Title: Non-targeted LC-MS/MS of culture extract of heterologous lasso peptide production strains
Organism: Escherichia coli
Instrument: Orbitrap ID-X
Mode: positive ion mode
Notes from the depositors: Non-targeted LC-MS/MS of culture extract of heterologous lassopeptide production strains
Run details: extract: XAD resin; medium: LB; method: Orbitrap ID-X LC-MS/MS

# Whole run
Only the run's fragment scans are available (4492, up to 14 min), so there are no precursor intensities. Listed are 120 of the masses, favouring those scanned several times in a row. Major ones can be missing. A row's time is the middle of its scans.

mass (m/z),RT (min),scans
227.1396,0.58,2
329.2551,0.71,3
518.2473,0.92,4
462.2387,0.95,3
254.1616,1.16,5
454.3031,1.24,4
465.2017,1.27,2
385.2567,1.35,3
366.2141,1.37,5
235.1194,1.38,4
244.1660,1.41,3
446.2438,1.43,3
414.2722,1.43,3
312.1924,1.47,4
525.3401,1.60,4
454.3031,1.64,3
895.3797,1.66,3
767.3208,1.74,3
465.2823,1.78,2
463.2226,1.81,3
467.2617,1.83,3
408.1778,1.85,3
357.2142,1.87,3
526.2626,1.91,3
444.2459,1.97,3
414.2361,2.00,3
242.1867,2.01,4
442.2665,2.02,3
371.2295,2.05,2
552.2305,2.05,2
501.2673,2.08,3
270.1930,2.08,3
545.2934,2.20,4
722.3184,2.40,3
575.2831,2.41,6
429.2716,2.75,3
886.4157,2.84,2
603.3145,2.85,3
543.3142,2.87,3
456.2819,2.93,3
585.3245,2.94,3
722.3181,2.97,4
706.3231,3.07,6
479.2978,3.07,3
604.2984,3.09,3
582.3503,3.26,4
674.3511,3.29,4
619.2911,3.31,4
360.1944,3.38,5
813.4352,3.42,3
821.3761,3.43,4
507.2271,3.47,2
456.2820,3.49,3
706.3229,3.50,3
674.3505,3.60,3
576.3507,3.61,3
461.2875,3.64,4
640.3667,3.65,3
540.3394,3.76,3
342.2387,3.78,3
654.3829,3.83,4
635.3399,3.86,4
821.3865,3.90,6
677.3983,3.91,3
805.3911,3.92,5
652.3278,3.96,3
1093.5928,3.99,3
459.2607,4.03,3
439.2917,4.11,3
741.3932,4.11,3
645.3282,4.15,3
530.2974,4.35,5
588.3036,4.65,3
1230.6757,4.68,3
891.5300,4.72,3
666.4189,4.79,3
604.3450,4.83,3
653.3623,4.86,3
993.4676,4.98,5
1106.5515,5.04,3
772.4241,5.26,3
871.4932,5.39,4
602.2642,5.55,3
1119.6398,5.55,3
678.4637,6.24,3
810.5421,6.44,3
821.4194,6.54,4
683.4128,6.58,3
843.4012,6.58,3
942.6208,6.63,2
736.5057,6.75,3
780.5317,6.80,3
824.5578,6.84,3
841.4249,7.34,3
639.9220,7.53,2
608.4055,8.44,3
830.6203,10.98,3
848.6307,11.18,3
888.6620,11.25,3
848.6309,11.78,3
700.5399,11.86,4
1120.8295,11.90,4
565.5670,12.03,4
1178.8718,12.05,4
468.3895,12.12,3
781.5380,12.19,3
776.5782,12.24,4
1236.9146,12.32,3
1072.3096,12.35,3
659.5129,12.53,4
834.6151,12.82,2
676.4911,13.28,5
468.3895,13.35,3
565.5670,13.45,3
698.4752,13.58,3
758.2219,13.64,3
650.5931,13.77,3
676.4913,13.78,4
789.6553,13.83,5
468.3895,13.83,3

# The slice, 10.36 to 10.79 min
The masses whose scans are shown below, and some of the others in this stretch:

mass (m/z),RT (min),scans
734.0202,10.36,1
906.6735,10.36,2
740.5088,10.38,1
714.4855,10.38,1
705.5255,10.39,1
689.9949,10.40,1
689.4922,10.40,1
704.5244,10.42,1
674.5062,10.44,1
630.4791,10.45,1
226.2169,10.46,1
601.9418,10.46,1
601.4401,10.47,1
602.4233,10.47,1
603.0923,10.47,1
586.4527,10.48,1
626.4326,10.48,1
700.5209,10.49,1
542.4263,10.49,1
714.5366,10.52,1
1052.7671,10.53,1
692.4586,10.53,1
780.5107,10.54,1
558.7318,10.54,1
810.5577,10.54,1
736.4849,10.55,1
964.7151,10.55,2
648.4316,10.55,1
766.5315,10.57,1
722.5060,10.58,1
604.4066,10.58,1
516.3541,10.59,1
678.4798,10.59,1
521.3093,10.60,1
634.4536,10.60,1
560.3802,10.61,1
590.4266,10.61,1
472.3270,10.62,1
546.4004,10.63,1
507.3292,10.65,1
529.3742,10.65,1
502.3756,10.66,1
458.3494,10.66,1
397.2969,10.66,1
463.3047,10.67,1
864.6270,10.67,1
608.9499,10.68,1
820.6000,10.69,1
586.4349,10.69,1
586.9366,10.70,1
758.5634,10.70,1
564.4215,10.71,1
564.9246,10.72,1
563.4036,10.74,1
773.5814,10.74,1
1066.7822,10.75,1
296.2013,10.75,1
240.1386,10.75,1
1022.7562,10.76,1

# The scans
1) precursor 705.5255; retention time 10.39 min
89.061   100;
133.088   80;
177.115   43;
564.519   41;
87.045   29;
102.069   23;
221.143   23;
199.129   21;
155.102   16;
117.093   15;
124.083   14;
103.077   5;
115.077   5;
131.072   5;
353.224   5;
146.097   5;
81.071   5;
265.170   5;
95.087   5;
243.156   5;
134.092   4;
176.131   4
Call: Tentative composition C38H75NO8P+. The selected precursor is its M+1 isotope peak.

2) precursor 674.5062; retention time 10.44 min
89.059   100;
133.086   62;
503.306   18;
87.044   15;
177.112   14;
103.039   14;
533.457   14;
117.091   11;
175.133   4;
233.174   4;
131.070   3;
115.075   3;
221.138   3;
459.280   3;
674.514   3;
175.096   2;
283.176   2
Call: Likely formula C33H68O12 ([M+NH4]+, ion C33H72NO12+). Confidence 0.94. Likely class: Organooxygen compounds.
Peak assignments: 503.306 C22H47O12+ | 177.112 C8H17O4+ | 175.133 C9H19O3+ | 133.086 C6H13O3+ | 117.091 C6H13O2+ | 103.039 C4H7O3+ | 89.059 C4H9O2+ | 87.044 C4H7O2+
Possible structures for C33H68O12 [M+NH4]+ (probability): 0.26 CCCCCCCCCCCOCCOCCOCCOCCOCCOCCOCCOCCOCCOCCOCCO | 0.04 CCCCCCCCCC(C)OCCOCCOCCOCCOCCOCCOCCOCCOCCOCCOCCO (in silico) | 0.70 none of these

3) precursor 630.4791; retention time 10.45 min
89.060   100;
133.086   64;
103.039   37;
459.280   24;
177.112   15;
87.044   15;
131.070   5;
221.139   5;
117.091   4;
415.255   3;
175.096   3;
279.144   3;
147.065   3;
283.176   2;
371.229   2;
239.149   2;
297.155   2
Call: Likely formula C31H64O11 ([M+NH4]+, ion C31H68NO11+). Confidence 0.97. Likely class: Organooxygen compounds.
Peak assignments: 459.280 C20H43O11+ | 221.139 C10H21O5+ | 177.112 C8H17O4+ | 133.086 C6H13O3+ | 131.070 C6H11O3+ | 103.039 C4H7O3+ | 89.060 C4H9O2+ | 87.044 C4H7O2+
Possible structures for C31H64O11 [M+NH4]+ (probability): 0.13 CCCCCCCCCCCOCCOCCOCCOCCOCCOCCOCCOCCOCCOCCO | 0.03 CCCCCCCCCC(C)OCCOCCOCCOCCOCCOCCOCCOCCOCCOCCO (in silico) | 0.84 none of these

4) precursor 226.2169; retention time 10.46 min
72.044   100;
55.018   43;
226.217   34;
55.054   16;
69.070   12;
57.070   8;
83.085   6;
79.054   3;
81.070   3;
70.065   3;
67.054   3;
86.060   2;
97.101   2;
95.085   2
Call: Likely formula C14H27NO ([M+H]+, ion C14H28NO+). Confidence 0.98.
Peak assignments: 226.217 precursor | 83.085 C6H11+ | 72.044 C3H6NO+ | 69.070 C5H9+ | 57.070 C4H9+ | 55.054 C4H7+ | 55.018 C3H3O+

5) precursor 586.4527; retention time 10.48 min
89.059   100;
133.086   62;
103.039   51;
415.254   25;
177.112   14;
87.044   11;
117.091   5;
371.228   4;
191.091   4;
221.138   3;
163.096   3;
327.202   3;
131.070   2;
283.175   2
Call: Likely formula C29H60O10 ([M+NH4]+, ion C29H64NO10+). Confidence 0.94. Likely class: Organooxygen compounds.
Peak assignments: 415.254 C18H39O10+ | 371.228 C16H35O9+ | 177.112 C8H17O4+ | 133.086 C6H13O3+ | 117.091 C6H13O2+ | 103.039 C4H7O3+ | 89.059 C4H9O2+ | 87.044 C4H7O2+
Possible structures for C29H60O10 [M+NH4]+ (probability): 0.17 CCCCCCCCCCCOCCOCCOCCOCCOCCOCCOCCOCCOCCO | 0.05 CCCCCCCCCC(C)OCCOCCOCCOCCOCCOCCOCCOCCOCCO (in silico) | 0.78 none of these

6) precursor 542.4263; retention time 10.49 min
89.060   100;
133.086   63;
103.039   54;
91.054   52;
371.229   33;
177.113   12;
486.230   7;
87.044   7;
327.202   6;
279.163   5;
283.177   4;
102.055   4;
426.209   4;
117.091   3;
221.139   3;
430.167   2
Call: Likely formula C27H56O9 ([M+NH4]+, ion C27H60NO9+). Confidence 0.94. Likely class: Organooxygen compounds.
Peak assignments: 327.202 C14H31O8+ | 177.113 C8H17O4+ | 133.086 C6H13O3+ | 103.039 C4H7O3+ | 91.054 C7H7+ | 89.060 C4H9O2+ | 87.044 C4H7O2+
Possible structures for C27H56O9 [M+NH4]+ (probability): 0.18 CCCCCCCCCCCOCCOCCOCCOCCOCCOCCOCCOCCO | 0.10 CCCCCCCCCC(C)OCCOCCOCCOCCOCCOCCOCCOCCO (in silico) | 0.04 CCCCCCCCC(CC)OCCOCCOCCOCCOCCOCCOCCOCCO (in silico) | 0.68 none of these

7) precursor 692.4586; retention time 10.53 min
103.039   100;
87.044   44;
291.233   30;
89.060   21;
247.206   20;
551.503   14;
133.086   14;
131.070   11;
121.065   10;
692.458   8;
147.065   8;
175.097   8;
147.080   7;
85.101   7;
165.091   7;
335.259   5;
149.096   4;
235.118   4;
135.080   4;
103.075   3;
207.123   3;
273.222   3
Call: [M+NH4]+ of C35H62O12; a weak lead is CCCCCCCCCc1ccc(OCCOCCOCCOCCOCCOCCOCCOCCOCCOCC(=O)O)cc1 or something close to it. Confidence 0.52.
Peak assignments: 692.458 precursor | 335.259 C21H35O3+ | 291.233 C19H31O2+ | 247.206 C17H27O+ | 175.097 C8H15O4+ | 165.091 C10H13O2+ | 149.096 C10H13O+ | 147.080 C10H11O+ | 147.065 C6H11O4+ | 133.086 C6H13O3+ | 131.070 C6H11O3+ | 121.065 C8H9O+ | 103.039 C4H7O3+ | 89.060 C4H9O2+ | 87.044 C4H7O2+ | 85.101 C6H13+
Possible structures for C35H62O12 [M+NH4]+ (probability): 0.27 CCCCCCCCCc1ccc(OCCOCCOCCOCCOCCOCCOCCOCCOCCOCC(=O)O)cc1 | 0.03 CCC(C)CCC(CC)c1ccc(OCCOCCOCCOCCOCCOCCOCCOCCOCCOCC(=O)O)cc1 | 0.70 none of these

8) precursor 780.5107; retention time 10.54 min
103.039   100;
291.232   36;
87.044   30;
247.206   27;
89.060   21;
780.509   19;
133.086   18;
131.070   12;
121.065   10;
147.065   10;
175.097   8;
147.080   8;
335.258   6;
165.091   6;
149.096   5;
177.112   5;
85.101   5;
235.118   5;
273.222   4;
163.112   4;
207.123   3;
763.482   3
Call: [M+NH4]+ of C39H70O14; a weak lead is CCCCCCCCCc1ccc(OCCOCCOCCOCCOCCOCCOCCOCCOCCOCCOCCOCC(=O)O)cc1 or something close to it. Confidence 0.52. Likely class: Phenol ethers.
Peak assignments: 780.509 precursor | 335.258 C21H35O3+ | 291.232 C19H31O2+ | 273.222 C19H29O+ | 247.206 C17H27O+ | 235.118 C10H19O6+ | 177.112 C8H17O4+ | 175.097 C8H15O4+ | 165.091 C10H13O2+ | 149.096 C10H13O+ | 147.080 C10H11O+ | 147.065 C6H11O4+ | 133.086 C6H13O3+ | 131.070 C6H11O3+ | 121.065 C8H9O+ | 103.039 C4H7O3+ | 89.060 C4H9O2+ | 87.044 C4H7O2+ | 85.101 C6H13+
Possible structures for C39H70O14 [M+NH4]+ (probability): 0.43 CCCCCCCCCc1ccc(OCCOCCOCCOCCOCCOCCOCCOCCOCCOCCOCCOCC(=O)O)cc1 | 0.06 CCC(C)CCC(CC)c1ccc(OCCOCCOCCOCCOCCOCCOCCOCCOCCOCCOCCOCC(=O)O)cc1 | 0.51 none of these

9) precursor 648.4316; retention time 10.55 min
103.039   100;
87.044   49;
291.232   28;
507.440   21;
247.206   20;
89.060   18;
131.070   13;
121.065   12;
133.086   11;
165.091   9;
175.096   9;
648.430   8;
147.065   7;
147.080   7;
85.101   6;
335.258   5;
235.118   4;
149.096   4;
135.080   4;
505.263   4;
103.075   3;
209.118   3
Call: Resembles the [M+NH4]+ spectrum of Nonoxynol-9 (CCCCCCCCCc1ccc(OCCOCCOCCOCCOCCOCCOCCOCCOCCO)cc1, m/z 634.4525); the precursor differs by +O -H2. Likely C33H58O11, observed as [M+NH4]+. The scaffold is a hypothesis.
Peak assignments: 648.430 precursor | 505.263 C24H41O11+ | 335.258 C21H35O3+ | 291.232 C19H31O2+ | 247.206 C17H27O+ | 235.118 C10H19O6+ | 209.118 C12H17O3+ | 175.096 C8H15O4+ | 165.091 C10H13O2+ | 149.096 C10H13O+ | 147.080 C10H11O+ | 147.065 C6H11O4+ | 135.080 C9H11O+ | 133.086 C6H13O3+ | 131.070 C6H11O3+ | 121.065 C8H9O+ | 103.039 C4H7O3+ | 89.060 C4H9O2+ | 87.044 C4H7O2+ | 85.101 C6H13+

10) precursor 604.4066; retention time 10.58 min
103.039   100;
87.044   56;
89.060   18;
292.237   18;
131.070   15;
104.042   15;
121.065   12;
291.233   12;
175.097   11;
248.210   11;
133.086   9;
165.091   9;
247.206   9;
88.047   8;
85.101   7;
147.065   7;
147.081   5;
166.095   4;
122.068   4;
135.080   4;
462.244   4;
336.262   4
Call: [M+NH4]+ of C31H54O10; a weak lead is CCCCCCCCCc1ccc(OCCOCCOCCOCCOCCOCCOCCOCC(=O)O)cc1 or something close to it. Confidence 0.52. Likely class: Phenol ethers.
Peak assignments: 247.206 C17H27O+ | 175.097 C8H15O4+ | 165.091 C10H13O2+ | 147.081 C10H11O+ | 147.065 C6H11O4+ | 135.080 C9H11O+ | 133.086 C6H13O3+ | 131.070 C6H11O3+ | 121.065 C8H9O+ | 103.039 C4H7O3+ | 89.060 C4H9O2+ | 87.044 C4H7O2+ | 85.101 C6H13+
Possible structures for C31H54O10 [M+NH4]+ (probability): 0.39 CCCCCCCCCc1ccc(OCCOCCOCCOCCOCCOCCOCCOCC(=O)O)cc1 | 0.05 CCC(C)CCC(CC)c1ccc(OCCOCCOCCOCCOCCOCCOCCOCC(=O)O)cc1 | 0.03 CCCCCCC(C)(C)c1ccc(OCCOCCOCCOCCOCCOCCOCCOCC(=O)O)cc1 (in silico) | 0.53 none of these

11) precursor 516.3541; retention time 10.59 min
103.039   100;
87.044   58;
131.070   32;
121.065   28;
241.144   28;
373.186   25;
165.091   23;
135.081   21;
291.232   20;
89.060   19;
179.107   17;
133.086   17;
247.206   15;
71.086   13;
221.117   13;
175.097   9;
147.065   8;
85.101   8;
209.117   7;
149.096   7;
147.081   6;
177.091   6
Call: [M+NH4]+ of C27H46O8; a weak lead is CCCCCCCCCc1ccc(OCCOCCOCCOCCOCCOCC(=O)O)cc1 or something close to it. Confidence 0.52.
Peak assignments: 373.186 C18H29O8+ | 291.232 C19H31O2+ | 247.206 C17H27O+ | 241.144 C13H21O4+ | 221.117 C13H17O3+ | 209.117 C12H17O3+ | 179.107 C11H15O2+ | 177.091 C11H13O2+ | 175.097 C8H15O4+ | 165.091 C10H13O2+ | 149.096 C10H13O+ | 147.081 C10H11O+ | 147.065 C6H11O4+ | 135.081 C9H11O+ | 131.070 C6H11O3+ | 121.065 C8H9O+ | 103.039 C4H7O3+ | 87.044 C4H7O2+ | 85.101 C6H13+ | 71.086 C5H11+
Possible structures for C27H46O8 [M+NH4]+ (probability): 0.42 CCCCCCCCCc1ccc(OCCOCCOCCOCCOCCOCC(=O)O)cc1 | 0.08 CCC(C)CCC(CC)c1ccc(OCCOCCOCCOCCOCCOCC(=O)O)cc1 | 0.50 none of these

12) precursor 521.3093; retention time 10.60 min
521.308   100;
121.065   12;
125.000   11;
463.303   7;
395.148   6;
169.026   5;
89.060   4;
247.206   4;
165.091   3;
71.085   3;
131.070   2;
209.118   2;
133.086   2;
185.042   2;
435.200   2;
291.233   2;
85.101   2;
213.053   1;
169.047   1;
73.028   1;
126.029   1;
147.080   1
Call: Comes out with scan 11, and the two masses fit one molecule, C27H46O8, as [M+NH4]+ there and [M+Na]+ here. [M+Na]+ of C27H46O8; a weak lead is CCCCCCCCCc1ccc(OCCOCCOCCOCCOCCOCC(=O)O)cc1 or something close to it. Another ion of the same compound would help confirm this. Confidence 0.52.
Peak assignments: 521.308 precursor | 463.303 C25H44NaO6+ (C2H2O2 lost) | 435.200 C21H32NaO8+ (C6H14 lost) | 291.233 C19H31O2+ | 247.206 C17H27O+ | 209.118 C12H17O3+ | 185.042 C6H10NaO5+ | 169.047 C6H10NaO4+ | 165.091 C10H13O2+ | 147.080 C10H11O+ | 131.070 C6H11O3+ | 121.065 C8H9O+ | 85.101 C6H13+ | 73.028 C3H5O2+ | 71.085 C5H11+

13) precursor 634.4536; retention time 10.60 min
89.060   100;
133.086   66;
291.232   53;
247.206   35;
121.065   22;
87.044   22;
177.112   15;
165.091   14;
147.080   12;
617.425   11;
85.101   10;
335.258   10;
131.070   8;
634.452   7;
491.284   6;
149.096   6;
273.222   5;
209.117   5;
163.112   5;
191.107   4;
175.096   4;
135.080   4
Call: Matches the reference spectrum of Nonoxynol-9. Formula C33H60O10, ion [M+NH4]+, structure C(COCCOCCOCCOCCOCCOCCOCCO)OCCOc1ccc(CCCCCCCCC)cc1. Belongs to Benzenoids / Phenol ethers.
Peak assignments: 634.452 precursor | 617.425 C33H61O10+ (NH3 lost) | 491.284 C24H43O10+ (piece *c1ccc(OCCOCCOCCOCCOCCOCCOCCOCCOCCO)cc1) | 335.258 C21H35O3+ (piece *CCOCCOCCOc1ccc(CCCCCCCCC)cc1) | 291.232 C19H31O2+ (piece *CCOCCOc1ccc(CCCCCCCCC)cc1) | 273.222 C19H29O+ | 247.206 C17H27O+ (piece *CCOc1ccc(CCCCCCCCC)cc1) | 209.117 C12H17O3+ | 191.107 C12H15O2+ | 177.112 C8H17O4+ (piece *CCOCCOCCOCCO) | 175.096 C8H15O4+ | 165.091 C10H13O2+ | 163.112 C11H15O+ | 149.096 C10H13O+ | 147.080 C10H11O+ | 135.080 C9H11O+ | 133.086 C6H13O3+ (piece *CCOCCOCCO) | 131.070 C6H11O3+ | 121.065 C8H9O+ | 89.060 C4H9O2+ (piece *CCOCCO) | 87.044 C4H7O2+ | 85.101 C6H13+ (piece *CCCCCC)

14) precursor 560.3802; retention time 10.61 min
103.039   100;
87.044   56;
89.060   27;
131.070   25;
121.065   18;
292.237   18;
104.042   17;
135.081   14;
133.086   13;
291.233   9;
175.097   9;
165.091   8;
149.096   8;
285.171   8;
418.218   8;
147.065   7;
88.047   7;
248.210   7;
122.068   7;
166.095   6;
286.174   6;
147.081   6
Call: [M+NH4]+ of C29H50O9; a weak lead is CCCCCCCCCc1ccc(OCCOCCOCCOCCOCCOCCOCC(=O)O)cc1 or something close to it. Confidence 0.52.
Peak assignments: 175.097 C8H15O4+ | 165.091 C10H13O2+ | 149.096 C10H13O+ | 147.081 C10H11O+ | 147.065 C6H11O4+ | 135.081 C9H11O+ | 133.086 C6H13O3+ | 131.070 C6H11O3+ | 121.065 C8H9O+ | 103.039 C4H7O3+ | 89.060 C4H9O2+ | 87.044 C4H7O2+
Possible structures for C29H50O9 [M+NH4]+ (probability): 0.36 CCCCCCCCCc1ccc(OCCOCCOCCOCCOCCOCCOCC(=O)O)cc1 | 0.08 CCC(C)CCC(CC)c1ccc(OCCOCCOCCOCCOCCOCCOCC(=O)O)cc1 | 0.56 none of these

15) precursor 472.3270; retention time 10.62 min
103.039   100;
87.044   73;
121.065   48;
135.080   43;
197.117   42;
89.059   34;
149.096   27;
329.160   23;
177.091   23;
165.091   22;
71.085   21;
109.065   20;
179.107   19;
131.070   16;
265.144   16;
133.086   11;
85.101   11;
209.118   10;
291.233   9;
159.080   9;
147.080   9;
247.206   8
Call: [M+NH4]+ of C25H42O7; a weak lead is CCCCCCCCCc1ccc(OCCOCCOCCOCCOCC(=O)O)cc1 or something close to it. Confidence 0.52.
Peak assignments: 329.160 C16H25O7+ | 291.233 C19H31O2+ | 247.206 C17H27O+ | 209.118 C12H17O3+ | 197.117 C11H17O3+ | 179.107 C11H15O2+ | 177.091 C11H13O2+ | 165.091 C10H13O2+ | 159.080 C11H11O+ | 149.096 C10H13O+ | 147.080 C10H11O+ | 135.080 C9H11O+ | 131.070 C6H11O3+ | 121.065 C8H9O+ | 109.065 C7H9O+ | 103.039 C4H7O3+ | 87.044 C4H7O2+ | 85.101 C6H13+ | 71.085 C5H11+
Possible structures for C25H42O7 [M+NH4]+ (probability): 0.21 CCCCCCCCCc1ccc(OCCOCCOCCOCCOCC(=O)O)cc1 | 0.09 CCC(C)CCC(CC)c1ccc(OCCOCCOCCOCCOCC(=O)O)cc1 | 0.05 CCCCCCC(C)(C)c1ccc(OCCOCCOCCOCCOCC(=O)O)cc1 (in silico) | 0.65 none of these

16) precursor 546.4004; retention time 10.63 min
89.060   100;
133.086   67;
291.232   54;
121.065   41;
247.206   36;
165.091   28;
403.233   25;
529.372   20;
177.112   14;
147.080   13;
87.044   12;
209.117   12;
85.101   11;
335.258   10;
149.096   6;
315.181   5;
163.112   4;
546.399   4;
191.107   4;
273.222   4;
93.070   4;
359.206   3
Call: [M+NH4]+ of C29H52O8; a weak lead is CCCCCCCCCc1ccc(OCCOCCOCCOCCOCCOCCOCCO)cc1 or something close to it. Confidence 0.52. Likely class: Benzene and substituted derivatives.
Peak assignments: 546.399 precursor | 529.372 C29H53O8+ (NH3 lost) | 403.233 C20H35O8+ | 315.181 C16H27O6+ | 291.232 C19H31O2+ | 247.206 C17H27O+ | 209.117 C12H17O3+ | 165.091 C10H13O2+ | 163.112 C11H15O+ | 149.096 C10H13O+ | 147.080 C10H11O+ | 121.065 C8H9O+ | 87.044 C4H7O2+ | 85.101 C6H13+
Possible structures for C29H52O8 [M+NH4]+ (probability): 0.22 CCCCCCCCCc1ccc(OCCOCCOCCOCCOCCOCCOCCO)cc1 | 0.18 CCCCCCC(C)(C)c1ccc(OCCOCCOCCOCCOCCOCCOCCO)cc1 | 0.60 none of these

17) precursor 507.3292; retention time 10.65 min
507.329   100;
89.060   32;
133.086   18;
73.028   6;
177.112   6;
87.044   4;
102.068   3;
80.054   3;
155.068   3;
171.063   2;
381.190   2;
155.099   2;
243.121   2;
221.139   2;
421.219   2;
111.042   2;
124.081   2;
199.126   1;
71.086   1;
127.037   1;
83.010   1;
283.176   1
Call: [M+Na]+ of C27H48O7; a weak lead is CCCCCCCCCc1ccc(OCCOCCOCCOCCOCCOCCO)cc1 or something close to it. Confidence 0.50. Likely class: Benzene and substituted derivatives. Another ion of the same compound would help confirm this.
Peak assignments: 507.329 precursor | 421.219 C21H34NaO7+ (C6H14 lost) | 381.190 C18H30NaO7+ | 243.121 C10H20NaO5+ | 171.063 C6H12NaO4+ | 155.068 C6H12NaO3+ | 111.042 C4H8NaO2+ | 87.044 C4H7O2+ | 73.028 C3H5O2+

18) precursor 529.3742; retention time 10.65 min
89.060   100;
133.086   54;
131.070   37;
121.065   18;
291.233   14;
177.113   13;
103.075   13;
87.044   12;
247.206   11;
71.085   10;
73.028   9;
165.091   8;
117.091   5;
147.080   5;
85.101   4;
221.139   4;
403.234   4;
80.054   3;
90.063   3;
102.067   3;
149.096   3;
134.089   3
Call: Appears at about the same time as scan 16, and the two masses fit one molecule, C29H52O8, as [M+NH4]+ there and [M+H]+ here. The ion is then C29H53O8+.
Peak assignments: 247.206 C17H27O+ | 165.091 C10H13O2+ | 147.080 C10H11O+ | 131.070 C6H11O3+ | 121.065 C8H9O+ | 117.091 C6H13O2+ | 103.075 C5H11O2+ | 87.044 C4H7O2+ | 85.101 C6H13+ | 73.028 C3H5O2+ | 71.085 C5H11+
Possible structures for C29H52O8 [M+H]+ (probability): 0.22 CCCCCCCCCc1ccc(OCCOCCOCCOCCOCCOCCOCCO)cc1 | 0.15 CCCCCCC(C)(C)c1ccc(OCCOCCOCCOCCOCCOCCOCCO)cc1 | 0.63 none of these

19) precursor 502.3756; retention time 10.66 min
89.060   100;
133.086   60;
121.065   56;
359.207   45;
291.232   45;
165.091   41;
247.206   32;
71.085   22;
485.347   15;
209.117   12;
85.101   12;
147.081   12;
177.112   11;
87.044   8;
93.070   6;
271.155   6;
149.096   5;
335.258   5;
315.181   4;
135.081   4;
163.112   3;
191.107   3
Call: Elutes with scan 17, and the two masses fit one molecule, C27H48O7, as [M+Na]+ there and [M+NH4]+ here. So this ion is probably C27H52NO7+.
Peak assignments: 485.347 C27H49O7+ (NH3 lost) | 359.207 C18H31O7+ | 315.181 C16H27O6+ | 271.155 C14H23O5+ | 247.206 C17H27O+ | 209.117 C12H17O3+ | 165.091 C10H13O2+ | 149.096 C10H13O+ | 147.081 C10H11O+ | 121.065 C8H9O+ | 93.070 C7H9+ | 87.044 C4H7O2+ | 85.101 C6H13+ | 71.085 C5H11+
Possible structures for C27H48O7 [M+NH4]+ (probability): 0.21 CCCCCCC(C)(C)c1ccc(OCCOCCOCCOCCOCCOCCO)cc1 | 0.14 CCCCCCCCCc1ccc(OCCOCCOCCOCCOCCOCCO)cc1 | 0.65 none of these

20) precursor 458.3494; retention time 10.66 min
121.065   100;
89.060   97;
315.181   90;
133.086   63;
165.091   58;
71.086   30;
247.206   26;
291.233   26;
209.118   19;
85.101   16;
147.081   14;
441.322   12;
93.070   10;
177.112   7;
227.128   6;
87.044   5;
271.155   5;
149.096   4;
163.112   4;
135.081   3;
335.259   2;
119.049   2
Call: Likely formula C25H44O6 ([M+NH4]+, ion C25H48NO6+). Confidence 1.00. Likely class: Benzene and substituted derivatives.
Peak assignments: 441.322 C25H45O6+ (NH3 lost) | 315.181 C16H27O6+ | 271.155 C14H23O5+ | 247.206 C17H27O+ | 227.128 C12H19O4+ | 209.118 C12H17O3+ | 165.091 C10H13O2+ | 149.096 C10H13O+ | 147.081 C10H11O+ | 121.065 C8H9O+ | 93.070 C7H9+ | 87.044 C4H7O2+ | 85.101 C6H13+ | 71.086 C5H11+
Possible structures for C25H44O6 [M+NH4]+ (probability): 0.28 CCCCCCC(C)(C)c1ccc(OCCOCCOCCOCCOCCO)cc1 | 0.14 CCCCCCCCCc1ccc(OCCOCCOCCOCCOCCO)cc1 | 0.58 none of these

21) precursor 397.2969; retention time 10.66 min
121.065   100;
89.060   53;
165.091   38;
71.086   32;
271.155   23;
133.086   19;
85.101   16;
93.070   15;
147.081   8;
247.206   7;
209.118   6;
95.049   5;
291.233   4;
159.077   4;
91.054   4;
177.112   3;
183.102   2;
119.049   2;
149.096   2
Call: Likely formula C23H40O5 ([M+H]+, ion C23H41O5+). Confidence 0.98.
Peak assignments: 291.233 C19H31O2+ | 271.155 C14H23O5+ | 247.206 C17H27O+ | 209.118 C12H17O3+ | 165.091 C10H13O2+ | 147.081 C10H11O+ | 121.065 C8H9O+ | 95.049 C6H7O+ | 93.070 C7H9+ | 91.054 C7H7+ | 85.101 C6H13+ | 71.086 C5H11+
Possible structures for C23H40O5 [M+H]+ (probability): 0.17 CCCCCCC(C)(C)c1ccc(OCCOCCOCCOCCO)cc1 | 0.15 nonoxynol 4, CCCCCCCCCc1ccc(OCCOCCOCCOCCO)cc1 | 0.68 none of these

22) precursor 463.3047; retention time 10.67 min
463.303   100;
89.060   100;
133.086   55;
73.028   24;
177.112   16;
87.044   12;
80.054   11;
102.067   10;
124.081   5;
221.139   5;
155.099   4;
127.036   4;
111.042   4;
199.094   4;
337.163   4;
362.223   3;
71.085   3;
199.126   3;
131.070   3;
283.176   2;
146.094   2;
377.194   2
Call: Appears at about the same time as scan 20, and together they fit one molecule, C25H44O6, as [M+NH4]+ there and [M+Na]+ here. So this ion is probably C25H44NaO6+.
Peak assignments: 463.303 precursor | 87.044 C4H7O2+ | 73.028 C3H5O2+

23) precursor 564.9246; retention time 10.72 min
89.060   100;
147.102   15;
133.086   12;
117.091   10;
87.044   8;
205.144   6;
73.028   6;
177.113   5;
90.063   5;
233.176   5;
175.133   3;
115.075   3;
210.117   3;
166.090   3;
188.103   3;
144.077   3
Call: Fragments with one fitting formula: 147.102 C7H15O3+, 133.086 C6H13O3+, 117.091 C6H13O2+, 89.060 C4H9O2+, 87.044 C4H7O2+, 73.028 C3H5O2+. Often a marker: 89.060 (polyethylene glycol unit); isomers are possible.

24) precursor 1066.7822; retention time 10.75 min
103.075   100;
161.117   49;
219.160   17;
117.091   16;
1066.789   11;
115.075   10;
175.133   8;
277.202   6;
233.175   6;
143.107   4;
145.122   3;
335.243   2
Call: Fragments with one fitting formula: 161.117 C8H17O3+, 117.091 C6H13O2+, 115.075 C6H11O2+, 103.075 C5H11O2+.

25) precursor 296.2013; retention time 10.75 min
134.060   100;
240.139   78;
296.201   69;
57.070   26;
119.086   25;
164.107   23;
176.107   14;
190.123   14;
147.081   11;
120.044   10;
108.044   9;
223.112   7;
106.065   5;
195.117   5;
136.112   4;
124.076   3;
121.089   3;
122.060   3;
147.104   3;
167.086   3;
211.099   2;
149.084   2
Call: Ion formula C20H26NO+; adduct and structure open. Confidence 1.00.
Peak assignments: 296.201 precursor | 240.139 C16H18NO+ (C4H8 lost) | 223.112 C16H15O+ (C4H11N lost) | 195.117 C15H15+ | 190.123 C12H16NO+ | 176.107 C11H14NO+ | 164.107 C10H14NO+ | 147.081 C10H11O+ | 136.112 C9H14N+ | 134.060 C8H8NO+ | 120.044 C7H6NO+ | 119.086 C9H11+ | 108.044 C6H6NO+ | 106.065 C7H8N+ | 57.070 C4H9+

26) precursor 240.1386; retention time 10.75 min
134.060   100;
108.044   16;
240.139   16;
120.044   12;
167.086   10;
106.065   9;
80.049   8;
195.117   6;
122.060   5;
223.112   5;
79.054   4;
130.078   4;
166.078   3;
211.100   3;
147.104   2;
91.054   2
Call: Ion formula C16H18NO+; adduct and structure open. Confidence 1.00.
Peak assignments: 240.139 precursor | 223.112 C16H15O+ (NH3 lost) | 195.117 C15H15+ (CH3NO lost) | 167.086 C13H11+ (C3H7NO lost) | 134.060 C8H8NO+ | 122.060 C7H8NO+ | 120.044 C7H6NO+ | 108.044 C6H6NO+ | 106.065 C7H8N+ | 80.049 C5H6N+ | 79.054 C6H7+

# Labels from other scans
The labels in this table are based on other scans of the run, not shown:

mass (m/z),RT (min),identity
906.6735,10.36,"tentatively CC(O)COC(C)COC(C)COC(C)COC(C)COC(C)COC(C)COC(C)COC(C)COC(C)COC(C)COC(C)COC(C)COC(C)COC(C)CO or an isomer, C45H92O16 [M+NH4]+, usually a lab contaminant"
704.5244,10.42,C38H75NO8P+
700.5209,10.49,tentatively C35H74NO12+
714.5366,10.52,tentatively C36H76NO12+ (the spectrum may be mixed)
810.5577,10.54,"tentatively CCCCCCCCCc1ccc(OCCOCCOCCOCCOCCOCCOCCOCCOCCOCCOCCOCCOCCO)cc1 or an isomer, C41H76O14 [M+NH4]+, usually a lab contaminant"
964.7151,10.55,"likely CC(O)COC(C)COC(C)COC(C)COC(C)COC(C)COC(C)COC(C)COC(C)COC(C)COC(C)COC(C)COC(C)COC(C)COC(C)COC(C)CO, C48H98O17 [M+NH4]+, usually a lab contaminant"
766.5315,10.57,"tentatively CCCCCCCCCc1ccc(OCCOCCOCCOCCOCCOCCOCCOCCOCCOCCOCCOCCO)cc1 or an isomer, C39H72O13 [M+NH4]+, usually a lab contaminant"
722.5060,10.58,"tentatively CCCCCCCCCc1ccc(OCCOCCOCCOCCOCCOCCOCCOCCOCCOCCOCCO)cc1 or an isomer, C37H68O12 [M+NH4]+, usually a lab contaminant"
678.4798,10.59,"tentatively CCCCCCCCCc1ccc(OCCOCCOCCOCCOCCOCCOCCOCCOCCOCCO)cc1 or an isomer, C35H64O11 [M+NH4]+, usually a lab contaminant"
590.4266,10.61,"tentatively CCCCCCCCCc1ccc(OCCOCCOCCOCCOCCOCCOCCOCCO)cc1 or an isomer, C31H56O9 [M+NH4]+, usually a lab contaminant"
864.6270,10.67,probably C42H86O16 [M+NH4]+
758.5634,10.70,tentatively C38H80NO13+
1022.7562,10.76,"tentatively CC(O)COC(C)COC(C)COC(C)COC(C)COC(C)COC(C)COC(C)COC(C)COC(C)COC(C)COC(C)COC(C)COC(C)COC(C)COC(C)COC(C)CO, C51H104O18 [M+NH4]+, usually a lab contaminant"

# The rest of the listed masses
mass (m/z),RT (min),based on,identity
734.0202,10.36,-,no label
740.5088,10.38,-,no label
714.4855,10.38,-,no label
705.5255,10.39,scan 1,perhaps an isotope peak of C38H75NO8P+
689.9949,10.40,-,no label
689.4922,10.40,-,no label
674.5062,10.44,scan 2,probably C33H68O12 [M+NH4]+
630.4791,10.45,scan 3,probably C31H64O11 [M+NH4]+
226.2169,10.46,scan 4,probably C14H27NO [M+H]+
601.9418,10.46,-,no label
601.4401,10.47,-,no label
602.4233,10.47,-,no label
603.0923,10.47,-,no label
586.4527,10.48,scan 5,probably C29H60O10 [M+NH4]+
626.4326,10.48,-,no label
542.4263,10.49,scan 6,probably C27H56O9 [M+NH4]+
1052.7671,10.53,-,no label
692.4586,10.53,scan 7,"tentatively CCCCCCCCCc1ccc(OCCOCCOCCOCCOCCOCCOCCOCCOCCOCC(=O)O)cc1 or an isomer, C35H62O12 [M+NH4]+, usually a lab contaminant"
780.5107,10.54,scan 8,"tentatively CCCCCCCCCc1ccc(OCCOCCOCCOCCOCCOCCOCCOCCOCCOCCOCCOCC(=O)O)cc1 or an isomer, C39H70O14 [M+NH4]+, usually a lab contaminant"
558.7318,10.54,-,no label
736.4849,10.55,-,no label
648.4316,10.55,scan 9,probably C33H58O11 [M+NH4]+
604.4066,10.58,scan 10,"tentatively CCCCCCCCCc1ccc(OCCOCCOCCOCCOCCOCCOCCOCC(=O)O)cc1 or an isomer, C31H54O10 [M+NH4]+, usually a lab contaminant"
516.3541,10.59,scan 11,"tentatively CCCCCCCCCc1ccc(OCCOCCOCCOCCOCCOCC(=O)O)cc1 or an isomer, C27H46O8 [M+NH4]+, usually a lab contaminant"
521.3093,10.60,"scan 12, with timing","probably [M+Na]+ of the molecule that gives 516.3541 (tentatively CCCCCCCCCc1ccc(OCCOCCOCCOCCOCCOCC(=O)O)cc1 or an isomer), usually a lab contaminant"
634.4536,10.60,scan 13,"putatively Nonoxynol-9, C33H60O10 [M+NH4]+, usually a lab contaminant"
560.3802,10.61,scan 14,"tentatively CCCCCCCCCc1ccc(OCCOCCOCCOCCOCCOCCOCC(=O)O)cc1 or an isomer, C29H50O9 [M+NH4]+, usually a lab contaminant"
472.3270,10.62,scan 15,"tentatively CCCCCCCCCc1ccc(OCCOCCOCCOCCOCC(=O)O)cc1 or an isomer, C25H42O7 [M+NH4]+, usually a lab contaminant"
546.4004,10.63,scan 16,"tentatively CCCCCCCCCc1ccc(OCCOCCOCCOCCOCCOCCOCCO)cc1 or an isomer, C29H52O8 [M+NH4]+, usually a lab contaminant"
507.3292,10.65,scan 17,"tentatively CCCCCCCCCc1ccc(OCCOCCOCCOCCOCCOCCO)cc1 or an isomer, C27H48O7 [M+Na]+, usually a lab contaminant"
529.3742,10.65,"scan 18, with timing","probably [M+H]+ of the molecule that gives 546.4004 (tentatively CCCCCCCCCc1ccc(OCCOCCOCCOCCOCCOCCOCCO)cc1 or an isomer), usually a lab contaminant"
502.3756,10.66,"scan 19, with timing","probably [M+NH4]+ of the molecule that gives 507.3292 (tentatively CCCCCCCCCc1ccc(OCCOCCOCCOCCOCCOCCO)cc1 or an isomer), usually a lab contaminant"
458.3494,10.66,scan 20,"probably C25H44O6 [M+NH4]+, in a PEG-type series, so probably a contaminant"
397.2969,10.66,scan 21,probably C23H40O5 [M+H]+
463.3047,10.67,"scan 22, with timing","probably [M+Na]+ of the molecule that gives 458.3494 (C25H44O6), in a PEG-type series, so probably a contaminant"
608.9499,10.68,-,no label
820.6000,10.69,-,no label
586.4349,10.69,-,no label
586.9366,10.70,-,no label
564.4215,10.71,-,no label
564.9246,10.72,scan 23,no label
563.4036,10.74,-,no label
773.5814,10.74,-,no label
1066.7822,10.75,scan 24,no label
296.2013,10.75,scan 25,C20H26NO+
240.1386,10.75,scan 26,C16H18NO+

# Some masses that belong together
- At 10.59 min, 2 masses probably come from one molecule, tentatively CCCCCCCCCc1ccc(OCCOCCOCCOCCOCCOCC(=O)O)cc1 or an isomer (C27H46O8), usually a lab contaminant: 516.3541 [M+NH4]+ and 521.3093 [M+Na]+.
- At 10.63 min, 2 masses probably come from one molecule, tentatively CCCCCCCCCc1ccc(OCCOCCOCCOCCOCCOCCOCCO)cc1 or an isomer (C29H52O8), usually a lab contaminant: 546.4004 [M+NH4]+ and 529.3742 [M+H]+.
- At 10.65 min, 2 masses probably come from one molecule, tentatively CCCCCCCCCc1ccc(OCCOCCOCCOCCOCCOCCO)cc1 or an isomer (C27H48O7), usually a lab contaminant: 507.3292 [M+Na]+ and 502.3756 [M+NH4]+.
- At 10.66 min, 2 masses probably come from one molecule, C25H44O6, in a PEG-type series, so probably a contaminant: 458.3494 [M+NH4]+ and 463.3047 [M+Na]+.